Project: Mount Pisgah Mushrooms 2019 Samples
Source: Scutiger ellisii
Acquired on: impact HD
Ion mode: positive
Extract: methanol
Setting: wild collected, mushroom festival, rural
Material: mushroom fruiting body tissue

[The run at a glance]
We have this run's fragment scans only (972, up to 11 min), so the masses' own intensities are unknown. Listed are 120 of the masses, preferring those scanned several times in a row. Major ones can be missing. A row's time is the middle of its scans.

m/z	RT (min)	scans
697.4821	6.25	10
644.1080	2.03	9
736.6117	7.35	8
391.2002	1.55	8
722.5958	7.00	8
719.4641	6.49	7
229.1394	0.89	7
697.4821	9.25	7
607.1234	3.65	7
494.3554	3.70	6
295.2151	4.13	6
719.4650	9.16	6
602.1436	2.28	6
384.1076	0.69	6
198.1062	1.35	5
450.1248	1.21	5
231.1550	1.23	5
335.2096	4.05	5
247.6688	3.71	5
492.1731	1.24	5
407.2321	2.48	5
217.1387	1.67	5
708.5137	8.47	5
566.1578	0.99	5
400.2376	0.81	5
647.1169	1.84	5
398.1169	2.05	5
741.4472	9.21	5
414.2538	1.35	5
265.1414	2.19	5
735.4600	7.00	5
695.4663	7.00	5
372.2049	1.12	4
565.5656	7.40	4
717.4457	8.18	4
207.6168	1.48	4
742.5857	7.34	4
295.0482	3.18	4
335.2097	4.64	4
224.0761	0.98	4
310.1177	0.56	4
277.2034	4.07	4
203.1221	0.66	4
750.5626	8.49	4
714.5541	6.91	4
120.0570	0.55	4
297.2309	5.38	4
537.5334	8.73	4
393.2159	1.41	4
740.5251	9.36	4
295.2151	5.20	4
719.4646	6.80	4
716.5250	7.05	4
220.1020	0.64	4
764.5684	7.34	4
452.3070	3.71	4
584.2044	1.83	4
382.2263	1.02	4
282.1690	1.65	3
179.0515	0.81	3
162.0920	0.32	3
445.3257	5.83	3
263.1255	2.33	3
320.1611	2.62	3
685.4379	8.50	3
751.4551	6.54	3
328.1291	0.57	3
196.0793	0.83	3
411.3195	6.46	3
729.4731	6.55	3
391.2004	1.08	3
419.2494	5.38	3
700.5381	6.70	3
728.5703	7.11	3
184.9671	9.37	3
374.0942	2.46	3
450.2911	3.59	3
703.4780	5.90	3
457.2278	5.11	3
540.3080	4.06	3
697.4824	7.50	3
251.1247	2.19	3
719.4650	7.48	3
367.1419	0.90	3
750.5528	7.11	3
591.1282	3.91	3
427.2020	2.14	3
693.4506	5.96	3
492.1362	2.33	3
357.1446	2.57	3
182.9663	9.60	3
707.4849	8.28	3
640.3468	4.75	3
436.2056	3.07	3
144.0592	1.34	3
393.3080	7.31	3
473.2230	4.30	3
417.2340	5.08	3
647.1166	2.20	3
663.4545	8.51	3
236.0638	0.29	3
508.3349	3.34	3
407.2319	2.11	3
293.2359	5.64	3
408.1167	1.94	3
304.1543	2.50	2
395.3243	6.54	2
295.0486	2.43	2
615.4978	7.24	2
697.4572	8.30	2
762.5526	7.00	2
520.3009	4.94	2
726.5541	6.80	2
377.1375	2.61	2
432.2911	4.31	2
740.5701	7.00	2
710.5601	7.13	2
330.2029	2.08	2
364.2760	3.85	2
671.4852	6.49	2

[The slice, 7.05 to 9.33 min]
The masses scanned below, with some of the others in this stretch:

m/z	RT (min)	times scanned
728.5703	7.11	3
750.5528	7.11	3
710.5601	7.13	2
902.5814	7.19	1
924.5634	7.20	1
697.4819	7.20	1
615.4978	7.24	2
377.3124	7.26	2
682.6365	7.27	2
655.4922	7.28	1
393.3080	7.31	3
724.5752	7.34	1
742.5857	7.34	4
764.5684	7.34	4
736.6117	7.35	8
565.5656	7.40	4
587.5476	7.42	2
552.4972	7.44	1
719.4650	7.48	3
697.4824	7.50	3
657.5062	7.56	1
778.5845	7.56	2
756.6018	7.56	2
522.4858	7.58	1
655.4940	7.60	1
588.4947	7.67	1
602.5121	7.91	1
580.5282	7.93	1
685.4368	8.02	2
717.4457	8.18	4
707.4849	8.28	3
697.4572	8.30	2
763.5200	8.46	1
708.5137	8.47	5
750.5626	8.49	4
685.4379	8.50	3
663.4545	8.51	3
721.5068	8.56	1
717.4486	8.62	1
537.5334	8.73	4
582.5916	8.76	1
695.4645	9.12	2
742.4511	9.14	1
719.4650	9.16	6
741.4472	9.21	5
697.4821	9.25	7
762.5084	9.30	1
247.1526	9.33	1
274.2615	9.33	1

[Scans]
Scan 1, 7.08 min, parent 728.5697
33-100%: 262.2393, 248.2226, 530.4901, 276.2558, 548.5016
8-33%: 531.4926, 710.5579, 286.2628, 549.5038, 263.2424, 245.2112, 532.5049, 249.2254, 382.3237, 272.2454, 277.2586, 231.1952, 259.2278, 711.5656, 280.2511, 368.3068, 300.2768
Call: Ion formula probably C41H78NO9+.
Fragment ions: 231.1952 = C13H27O3+ | 245.2112 = C14H29O3+ | 248.2226 = C13H30NO3+ | 259.2278 = C15H31O3+ | 382.3237 = C27H42O+• | 548.5016 = C35H66NO3+ (C6H12O6 lost) | 710.5579 = C41H76NO8+ (H2O lost)

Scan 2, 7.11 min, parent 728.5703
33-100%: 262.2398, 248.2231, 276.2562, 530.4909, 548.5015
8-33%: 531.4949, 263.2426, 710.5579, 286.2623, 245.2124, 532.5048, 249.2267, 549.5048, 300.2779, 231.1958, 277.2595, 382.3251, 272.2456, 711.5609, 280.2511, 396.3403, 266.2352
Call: Ion formula probably C41H78NO9+.
Fragment ions: 231.1958 = C13H27O3+ | 245.2124 = C14H29O3+ | 248.2231 = C13H30NO3+ | 382.3251 = C27H42O+• | 548.5015 = C35H66NO3+ (C6H12O6 lost) | 710.5579 = C41H76NO8+ (H2O lost) | 711.5609 = C41H77NO8+•

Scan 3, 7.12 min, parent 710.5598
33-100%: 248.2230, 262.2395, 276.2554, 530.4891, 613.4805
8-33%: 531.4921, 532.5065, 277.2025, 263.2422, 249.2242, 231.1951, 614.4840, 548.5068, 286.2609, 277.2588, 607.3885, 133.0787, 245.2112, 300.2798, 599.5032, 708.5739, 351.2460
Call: Ion formula probably C41H76NO8+.
Fragment ions: 231.1951 = C13H27O3+ | 245.2112 = C14H29O3+ | 248.2230 = C13H30NO3+ | 277.2025 = C14H29O5+ | 300.2798 = C22H36+• | 531.4921 = C39H63+ | 532.5065 = C35H66NO2+ (C6H10O6 lost) | 548.5068 = C35H66NO3+ (C6H10O5 lost) | 599.5032 = C39H67O4+ | 613.4805 = C39H65O5+

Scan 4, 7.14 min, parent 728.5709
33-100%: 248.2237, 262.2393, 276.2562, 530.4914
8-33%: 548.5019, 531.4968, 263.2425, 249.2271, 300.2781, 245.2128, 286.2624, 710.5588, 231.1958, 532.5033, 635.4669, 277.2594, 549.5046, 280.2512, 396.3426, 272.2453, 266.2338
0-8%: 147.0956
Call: Ion formula probably C41H78NO9+. A better scan would help confirm this.

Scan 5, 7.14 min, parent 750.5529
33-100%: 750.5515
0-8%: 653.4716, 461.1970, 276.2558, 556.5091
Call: Likely formula C41H77NO9 ([M+Na]+, ion C41H77NNaO9+). Class: Sphingolipids. A better scan would help confirm this.

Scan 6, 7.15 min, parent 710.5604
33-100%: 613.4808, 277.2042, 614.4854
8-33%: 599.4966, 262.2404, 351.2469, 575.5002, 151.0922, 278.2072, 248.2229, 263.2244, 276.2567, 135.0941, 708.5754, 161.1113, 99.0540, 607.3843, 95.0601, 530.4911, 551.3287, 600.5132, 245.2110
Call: Ion formula probably C41H76NO8+. A better scan would help confirm this.

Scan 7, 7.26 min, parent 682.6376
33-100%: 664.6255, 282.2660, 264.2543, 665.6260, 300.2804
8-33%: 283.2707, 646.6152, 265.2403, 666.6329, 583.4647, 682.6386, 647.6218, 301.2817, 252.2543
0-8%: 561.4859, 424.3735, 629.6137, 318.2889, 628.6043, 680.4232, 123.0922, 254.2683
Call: Likely the lipid Cer 42:1;O4 (C42H83NO5, [M+H]+).

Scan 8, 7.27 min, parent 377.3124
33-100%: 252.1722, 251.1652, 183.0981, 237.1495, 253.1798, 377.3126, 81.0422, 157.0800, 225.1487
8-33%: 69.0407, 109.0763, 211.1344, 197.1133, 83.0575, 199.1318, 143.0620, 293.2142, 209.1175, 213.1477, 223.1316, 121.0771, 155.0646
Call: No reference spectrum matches. No confident formula. Low-mass fragments fit 109.0763 C6H9N2+.

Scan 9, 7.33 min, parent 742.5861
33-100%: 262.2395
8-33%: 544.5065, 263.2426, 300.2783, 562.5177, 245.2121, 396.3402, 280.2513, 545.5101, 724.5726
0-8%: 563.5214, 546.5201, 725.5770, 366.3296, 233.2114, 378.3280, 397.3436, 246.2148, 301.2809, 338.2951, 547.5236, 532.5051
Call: Ion formula probably C42H80NO9+.

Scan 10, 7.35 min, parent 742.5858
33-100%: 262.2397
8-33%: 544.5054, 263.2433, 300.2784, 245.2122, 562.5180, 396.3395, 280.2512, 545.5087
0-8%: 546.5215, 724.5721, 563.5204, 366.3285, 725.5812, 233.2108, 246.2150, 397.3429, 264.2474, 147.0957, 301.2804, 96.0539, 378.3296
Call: Ion formula probably C42H80NO9+.

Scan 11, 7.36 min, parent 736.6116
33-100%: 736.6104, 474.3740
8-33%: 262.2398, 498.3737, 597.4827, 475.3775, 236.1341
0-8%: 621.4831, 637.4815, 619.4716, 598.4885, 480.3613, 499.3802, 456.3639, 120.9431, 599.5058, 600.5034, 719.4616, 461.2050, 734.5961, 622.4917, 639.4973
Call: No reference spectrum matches. No confident formula.

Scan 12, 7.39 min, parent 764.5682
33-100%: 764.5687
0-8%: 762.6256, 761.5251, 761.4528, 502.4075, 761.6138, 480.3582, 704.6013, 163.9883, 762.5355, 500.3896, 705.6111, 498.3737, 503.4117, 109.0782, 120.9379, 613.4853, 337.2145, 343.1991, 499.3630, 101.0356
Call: Ion formula probably C42H79NNaO9+. Another ion of the same compound would help confirm this.

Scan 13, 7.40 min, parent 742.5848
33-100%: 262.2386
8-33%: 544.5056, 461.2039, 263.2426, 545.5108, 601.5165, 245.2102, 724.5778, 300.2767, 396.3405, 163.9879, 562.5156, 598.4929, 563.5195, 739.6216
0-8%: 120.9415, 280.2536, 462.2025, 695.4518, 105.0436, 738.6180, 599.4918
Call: Ion formula probably C42H80NO9+.
Fragment ions: 245.2102 = C14H29O3+ | 262.2386 = C14H32NO3+ | 396.3405 = C28H44O+• | 545.5108 = C40H65+ | 563.5195 = C40H67O+ | 598.4929 = C39H66O4+• | 601.5165 = C39H69O4+

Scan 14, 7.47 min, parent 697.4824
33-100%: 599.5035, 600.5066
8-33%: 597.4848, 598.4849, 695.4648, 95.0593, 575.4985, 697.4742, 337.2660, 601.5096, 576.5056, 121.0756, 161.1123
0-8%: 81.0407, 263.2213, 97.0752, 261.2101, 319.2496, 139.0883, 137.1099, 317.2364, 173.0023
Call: Likely formula C39H69O8P ([M+H]+, ion C39H70O8P+). Class: Glycerophospholipids.
Fragment ions: 263.2213 = C14H31O4+ | 319.2496 = C17H35O5+ | 597.4848 = C39H65O4+ | 599.5035 = C39H67O4+ (H3PO4 lost) | 697.4742 = C39H70O8P+ precursor

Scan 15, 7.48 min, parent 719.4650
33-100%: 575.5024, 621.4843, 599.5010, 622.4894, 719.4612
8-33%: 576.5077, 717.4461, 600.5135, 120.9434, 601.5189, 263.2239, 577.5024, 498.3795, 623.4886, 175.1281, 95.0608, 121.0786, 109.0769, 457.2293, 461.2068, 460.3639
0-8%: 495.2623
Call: Appears at about the same time as scan 14, and the two masses fit one molecule, C39H69O8P, as [M+H]+ there and [M+Na]+ here. The ion is then C39H69NaO8P+.
Fragment ions: 461.2068 = C23H35NaO6P+ | 599.5010 = C37H68NaO4+ (C2HO4P lost) | 621.4843 = C39H66NaO4+ (H3PO4 lost) | 719.4612 = C39H69NaO8P+ precursor

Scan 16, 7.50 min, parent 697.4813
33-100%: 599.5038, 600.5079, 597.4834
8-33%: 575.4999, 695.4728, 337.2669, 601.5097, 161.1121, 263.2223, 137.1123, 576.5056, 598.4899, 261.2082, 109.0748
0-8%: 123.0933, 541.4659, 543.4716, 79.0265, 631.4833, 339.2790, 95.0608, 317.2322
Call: Likely formula C39H69O8P ([M+H]+, ion C39H70O8P+). Class: Glycerophospholipids.
Fragment ions: 263.2223 = C14H31O4+ | 317.2322 = C17H33O5+ | 599.5038 = C39H67O4+ (H3PO4 lost)

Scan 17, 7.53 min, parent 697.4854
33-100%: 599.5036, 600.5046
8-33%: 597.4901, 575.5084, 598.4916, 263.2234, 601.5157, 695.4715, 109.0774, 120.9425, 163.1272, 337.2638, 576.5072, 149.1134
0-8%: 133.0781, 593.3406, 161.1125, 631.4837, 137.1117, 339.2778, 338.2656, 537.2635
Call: Likely formula C39H69O8P ([M+H]+, ion C39H70O8P+). Class: Glycerophospholipids.
Fragment ions: 597.4901 = C39H65O4+ | 599.5036 = C39H67O4+ (H3PO4 lost) | 601.5157 = C39H69O4+ (HO4P lost)

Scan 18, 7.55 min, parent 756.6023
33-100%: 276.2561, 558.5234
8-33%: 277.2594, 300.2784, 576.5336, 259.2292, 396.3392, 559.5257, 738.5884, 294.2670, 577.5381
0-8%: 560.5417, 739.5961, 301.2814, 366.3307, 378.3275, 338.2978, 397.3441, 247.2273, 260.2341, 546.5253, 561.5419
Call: Ion formula probably C43H82NO9+. A better scan would help confirm this.

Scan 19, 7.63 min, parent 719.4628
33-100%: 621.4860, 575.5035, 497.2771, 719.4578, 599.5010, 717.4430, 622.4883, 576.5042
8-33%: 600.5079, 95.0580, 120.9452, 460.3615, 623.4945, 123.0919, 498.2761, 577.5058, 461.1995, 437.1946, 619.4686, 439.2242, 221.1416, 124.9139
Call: Elutes with scan 14, and the two masses fit one molecule, C39H69O8P, as [M+H]+ there and [M+Na]+ here. Likely the lipid PA 36:4 (C39H69O8P, [M+Na]+). A better scan would help confirm this.
Fragment ions: 498.2761 = C26H43O7P+• | 599.5010 = C37H68NaO4+ (C2HO4P lost) | 621.4860 = C39H66NaO4+ (H3PO4 lost) | 719.4578 = C39H69NaO8P+ precursor

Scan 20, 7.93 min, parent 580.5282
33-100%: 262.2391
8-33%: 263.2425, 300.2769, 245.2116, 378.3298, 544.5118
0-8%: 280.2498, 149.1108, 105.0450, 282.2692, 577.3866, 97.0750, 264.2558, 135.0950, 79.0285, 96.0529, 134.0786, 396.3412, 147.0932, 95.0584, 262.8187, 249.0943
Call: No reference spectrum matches. Formula candidates: C36H70NO4+, score 0.11. Low-mass fragments fit 105.0450 C6H5N2+.

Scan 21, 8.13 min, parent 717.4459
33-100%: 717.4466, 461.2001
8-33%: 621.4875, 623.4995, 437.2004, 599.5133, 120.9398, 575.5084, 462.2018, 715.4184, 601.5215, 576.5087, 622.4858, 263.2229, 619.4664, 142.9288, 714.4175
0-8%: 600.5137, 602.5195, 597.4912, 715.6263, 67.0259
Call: Ion formula probably C39H67NaO8P+. A better scan would help confirm this. Much of the strong signal is not assigned to this ion.

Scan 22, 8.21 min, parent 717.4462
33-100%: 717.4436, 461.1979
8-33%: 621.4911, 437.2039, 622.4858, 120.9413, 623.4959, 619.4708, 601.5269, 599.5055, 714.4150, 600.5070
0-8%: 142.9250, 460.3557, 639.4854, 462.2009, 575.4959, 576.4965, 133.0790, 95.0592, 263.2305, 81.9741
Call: Ion formula probably C39H67NaO8P+.

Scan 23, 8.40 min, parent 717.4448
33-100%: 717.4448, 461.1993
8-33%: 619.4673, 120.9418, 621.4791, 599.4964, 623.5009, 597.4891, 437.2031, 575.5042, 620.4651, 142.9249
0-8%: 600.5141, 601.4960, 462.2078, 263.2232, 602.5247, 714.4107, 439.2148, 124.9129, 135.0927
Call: Ion formula probably C39H67NaO8P+.

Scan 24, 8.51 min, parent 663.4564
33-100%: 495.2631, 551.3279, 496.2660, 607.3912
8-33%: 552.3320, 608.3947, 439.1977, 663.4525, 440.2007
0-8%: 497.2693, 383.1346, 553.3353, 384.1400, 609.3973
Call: Ion formula probably C42H64O4P+. Another ion of the same compound would help confirm this.

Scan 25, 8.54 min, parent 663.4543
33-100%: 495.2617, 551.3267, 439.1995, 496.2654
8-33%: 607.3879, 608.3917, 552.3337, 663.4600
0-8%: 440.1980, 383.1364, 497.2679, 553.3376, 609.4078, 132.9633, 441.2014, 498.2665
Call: Ion formula probably C42H64O4P+. Another ion of the same compound would help confirm this.

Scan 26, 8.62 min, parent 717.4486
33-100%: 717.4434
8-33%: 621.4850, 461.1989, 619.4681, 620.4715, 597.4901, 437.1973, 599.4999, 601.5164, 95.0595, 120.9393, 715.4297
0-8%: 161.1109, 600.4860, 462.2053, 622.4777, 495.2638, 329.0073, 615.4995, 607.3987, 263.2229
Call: Ion formula probably C39H67NaO8P+.

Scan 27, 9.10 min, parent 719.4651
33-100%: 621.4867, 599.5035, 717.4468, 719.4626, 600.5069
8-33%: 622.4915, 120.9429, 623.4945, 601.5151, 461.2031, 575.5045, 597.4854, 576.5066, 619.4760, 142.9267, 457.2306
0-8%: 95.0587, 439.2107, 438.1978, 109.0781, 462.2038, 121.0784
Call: Likely formula C39H69O8P ([M+Na]+, ion C39H69NaO8P+). Class: Glycerophospholipids.
Fragment ions: 457.2306 = C21H39NaO7P+ | 575.5045 = C37H67O4+ (C2H2NaO4P lost) | 597.4854 = C37H66NaO4+ (C2H3O4P lost) | 599.5035 = C37H68NaO4+ (C2HO4P lost) | 621.4867 = C39H66NaO4+ (H3PO4 lost) | 719.4626 = C39H69NaO8P+ precursor

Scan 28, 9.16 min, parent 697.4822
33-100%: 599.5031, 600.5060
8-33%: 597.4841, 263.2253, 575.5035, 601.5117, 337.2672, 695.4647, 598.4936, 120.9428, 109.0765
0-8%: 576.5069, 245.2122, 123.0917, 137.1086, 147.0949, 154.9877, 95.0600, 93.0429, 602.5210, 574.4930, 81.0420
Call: Likely formula C39H69O8P ([M+H]+, ion C39H70O8P+). Class: Glycerophospholipids.
Fragment ions: 245.2122 = C14H29O3+ | 575.5035 = C37H67O4+ (C2H3O4P lost) | 598.4936 = C39H66O4+• | 599.5031 = C39H67O4+ (H3PO4 lost)

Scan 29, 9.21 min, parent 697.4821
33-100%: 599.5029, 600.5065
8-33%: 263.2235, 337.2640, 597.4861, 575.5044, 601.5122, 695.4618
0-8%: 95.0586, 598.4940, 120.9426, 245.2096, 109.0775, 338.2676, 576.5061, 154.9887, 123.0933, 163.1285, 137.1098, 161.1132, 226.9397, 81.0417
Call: Likely formula C39H69O8P ([M+H]+, ion C39H70O8P+). Class: Glycerophospholipids.
Fragment ions: 154.9887 = C6H4O3P+ | 575.5044 = C37H67O4+ (C2H3O4P lost) | 597.4861 = C39H65O4+ | 599.5029 = C39H67O4+ (H3PO4 lost)

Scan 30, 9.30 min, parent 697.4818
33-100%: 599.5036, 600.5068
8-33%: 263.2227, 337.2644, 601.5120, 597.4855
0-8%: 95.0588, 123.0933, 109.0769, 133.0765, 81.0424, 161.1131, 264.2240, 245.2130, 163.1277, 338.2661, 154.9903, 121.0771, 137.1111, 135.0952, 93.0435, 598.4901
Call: Likely formula C39H69O8P ([M+H]+, ion C39H70O8P+). Class: Glycerophospholipids.
Fragment ions: 263.2227 = C14H31O4+ | 597.4855 = C39H65O4+ | 599.5036 = C39H67O4+ (H3PO4 lost)

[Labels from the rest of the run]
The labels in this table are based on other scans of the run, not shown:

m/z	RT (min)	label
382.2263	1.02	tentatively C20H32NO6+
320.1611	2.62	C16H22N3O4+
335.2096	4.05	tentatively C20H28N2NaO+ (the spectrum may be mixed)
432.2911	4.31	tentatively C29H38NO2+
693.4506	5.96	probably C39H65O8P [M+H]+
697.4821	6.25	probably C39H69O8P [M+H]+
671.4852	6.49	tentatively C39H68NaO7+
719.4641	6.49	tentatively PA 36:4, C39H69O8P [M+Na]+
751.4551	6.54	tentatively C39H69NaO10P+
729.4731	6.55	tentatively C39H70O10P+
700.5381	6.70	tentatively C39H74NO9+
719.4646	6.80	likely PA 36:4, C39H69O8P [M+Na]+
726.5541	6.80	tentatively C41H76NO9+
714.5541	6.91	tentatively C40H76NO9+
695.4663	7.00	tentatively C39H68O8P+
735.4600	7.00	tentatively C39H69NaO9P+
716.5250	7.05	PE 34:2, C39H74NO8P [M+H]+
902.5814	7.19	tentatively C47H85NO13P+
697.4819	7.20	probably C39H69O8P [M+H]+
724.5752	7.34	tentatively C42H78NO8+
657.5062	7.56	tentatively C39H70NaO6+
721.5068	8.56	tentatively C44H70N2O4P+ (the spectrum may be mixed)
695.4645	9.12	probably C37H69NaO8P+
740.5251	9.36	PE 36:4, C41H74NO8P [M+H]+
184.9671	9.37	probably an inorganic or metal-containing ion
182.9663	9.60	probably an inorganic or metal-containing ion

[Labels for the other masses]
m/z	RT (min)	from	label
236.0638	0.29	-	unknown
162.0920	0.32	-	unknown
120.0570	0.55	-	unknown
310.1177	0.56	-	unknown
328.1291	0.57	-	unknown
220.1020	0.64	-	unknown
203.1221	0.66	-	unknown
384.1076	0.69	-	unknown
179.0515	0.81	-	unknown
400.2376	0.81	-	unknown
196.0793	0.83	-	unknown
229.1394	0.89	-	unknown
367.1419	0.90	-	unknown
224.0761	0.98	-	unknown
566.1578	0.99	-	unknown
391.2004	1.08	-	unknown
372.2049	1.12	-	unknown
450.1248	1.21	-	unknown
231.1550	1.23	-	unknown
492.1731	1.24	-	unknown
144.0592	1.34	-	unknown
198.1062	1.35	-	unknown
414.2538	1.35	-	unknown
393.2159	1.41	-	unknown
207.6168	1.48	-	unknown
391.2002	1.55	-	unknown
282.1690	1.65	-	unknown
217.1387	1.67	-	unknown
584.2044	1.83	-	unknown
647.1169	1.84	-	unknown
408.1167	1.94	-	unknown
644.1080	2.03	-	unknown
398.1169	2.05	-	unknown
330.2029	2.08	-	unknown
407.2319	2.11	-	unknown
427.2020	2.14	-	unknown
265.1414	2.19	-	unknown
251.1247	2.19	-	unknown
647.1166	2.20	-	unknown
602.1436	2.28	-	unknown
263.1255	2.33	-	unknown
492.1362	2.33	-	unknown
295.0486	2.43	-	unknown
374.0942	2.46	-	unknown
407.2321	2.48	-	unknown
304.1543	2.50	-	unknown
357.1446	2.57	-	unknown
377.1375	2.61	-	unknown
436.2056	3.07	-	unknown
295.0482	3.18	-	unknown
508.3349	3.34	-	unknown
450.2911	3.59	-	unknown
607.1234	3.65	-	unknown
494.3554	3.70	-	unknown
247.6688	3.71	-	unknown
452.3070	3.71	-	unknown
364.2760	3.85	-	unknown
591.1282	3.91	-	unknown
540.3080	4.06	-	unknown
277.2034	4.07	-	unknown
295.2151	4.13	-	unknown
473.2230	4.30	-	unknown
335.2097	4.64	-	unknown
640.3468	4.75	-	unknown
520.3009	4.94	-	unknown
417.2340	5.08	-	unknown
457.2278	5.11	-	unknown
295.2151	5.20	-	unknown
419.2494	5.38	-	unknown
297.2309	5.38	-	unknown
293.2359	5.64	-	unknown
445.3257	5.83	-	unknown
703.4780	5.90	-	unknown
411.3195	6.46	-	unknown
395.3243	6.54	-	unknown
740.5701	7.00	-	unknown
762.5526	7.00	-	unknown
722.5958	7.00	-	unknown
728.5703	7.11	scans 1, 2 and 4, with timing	probably [M+H]+ of the molecule that gives 750.5528 (C41H77NO9)
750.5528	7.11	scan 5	probably C41H77NO9 [M+Na]+
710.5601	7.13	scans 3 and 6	tentatively C41H76NO8+
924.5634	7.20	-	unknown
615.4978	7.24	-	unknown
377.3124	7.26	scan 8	unknown
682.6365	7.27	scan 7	likely Cer 42:1;O4, C42H83NO5 [M+H]+
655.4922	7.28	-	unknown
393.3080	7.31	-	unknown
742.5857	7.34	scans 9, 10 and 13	tentatively C42H80NO9+
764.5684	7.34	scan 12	tentatively C42H79NNaO9+
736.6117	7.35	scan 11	unknown
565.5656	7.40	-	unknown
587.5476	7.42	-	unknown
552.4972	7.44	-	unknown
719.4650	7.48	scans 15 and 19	likely PA 36:4, C39H69O8P [M+Na]+
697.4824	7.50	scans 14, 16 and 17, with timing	probably [M+H]+ of the molecule that gives 719.4650 (likely PA 36:4)
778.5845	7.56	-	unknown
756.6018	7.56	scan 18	tentatively C43H82NO9+
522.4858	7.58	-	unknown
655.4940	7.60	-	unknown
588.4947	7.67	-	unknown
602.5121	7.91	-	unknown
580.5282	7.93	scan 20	unknown
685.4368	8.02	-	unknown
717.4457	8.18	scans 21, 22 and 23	tentatively C39H67NaO8P+ (the spectrum may be mixed)
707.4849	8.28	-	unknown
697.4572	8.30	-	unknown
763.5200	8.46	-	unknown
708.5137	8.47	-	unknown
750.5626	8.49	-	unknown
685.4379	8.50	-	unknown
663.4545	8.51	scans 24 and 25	tentatively C42H64O4P+
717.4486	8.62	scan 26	tentatively C39H67NaO8P+
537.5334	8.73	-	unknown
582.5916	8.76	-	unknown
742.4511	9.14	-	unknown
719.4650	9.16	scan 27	probably C39H69O8P [M+Na]+
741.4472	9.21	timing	probably [M+2Na-H]+ of the molecule that gives 697.4821 (C39H69O8P)
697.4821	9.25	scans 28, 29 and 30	probably C39H69O8P [M+H]+
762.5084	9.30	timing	probably [M+Na]+ of the molecule that gives 740.5251 (PE 36:4)
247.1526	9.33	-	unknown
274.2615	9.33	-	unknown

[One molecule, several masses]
- At 7.11 min, 2 masses probably come from one molecule, C41H77NO9: 750.5528 [M+Na]+ and 728.5703 [M+H]+.
- At 7.48 min, 2 masses probably come from one molecule, likely PA 36:4 (C39H69O8P): 719.4650 [M+Na]+ and 697.4824 [M+H]+.
- At 9.25 min, 2 masses probably come from one molecule, C39H69O8P: 697.4821 [M+H]+ and 741.4472 [M+2Na-H]+.
- At 9.36 min, 2 masses probably come from one molecule, PE 36:4 (C41H74NO8P): 740.5251 [M+H]+ and 762.5084 [M+Na]+.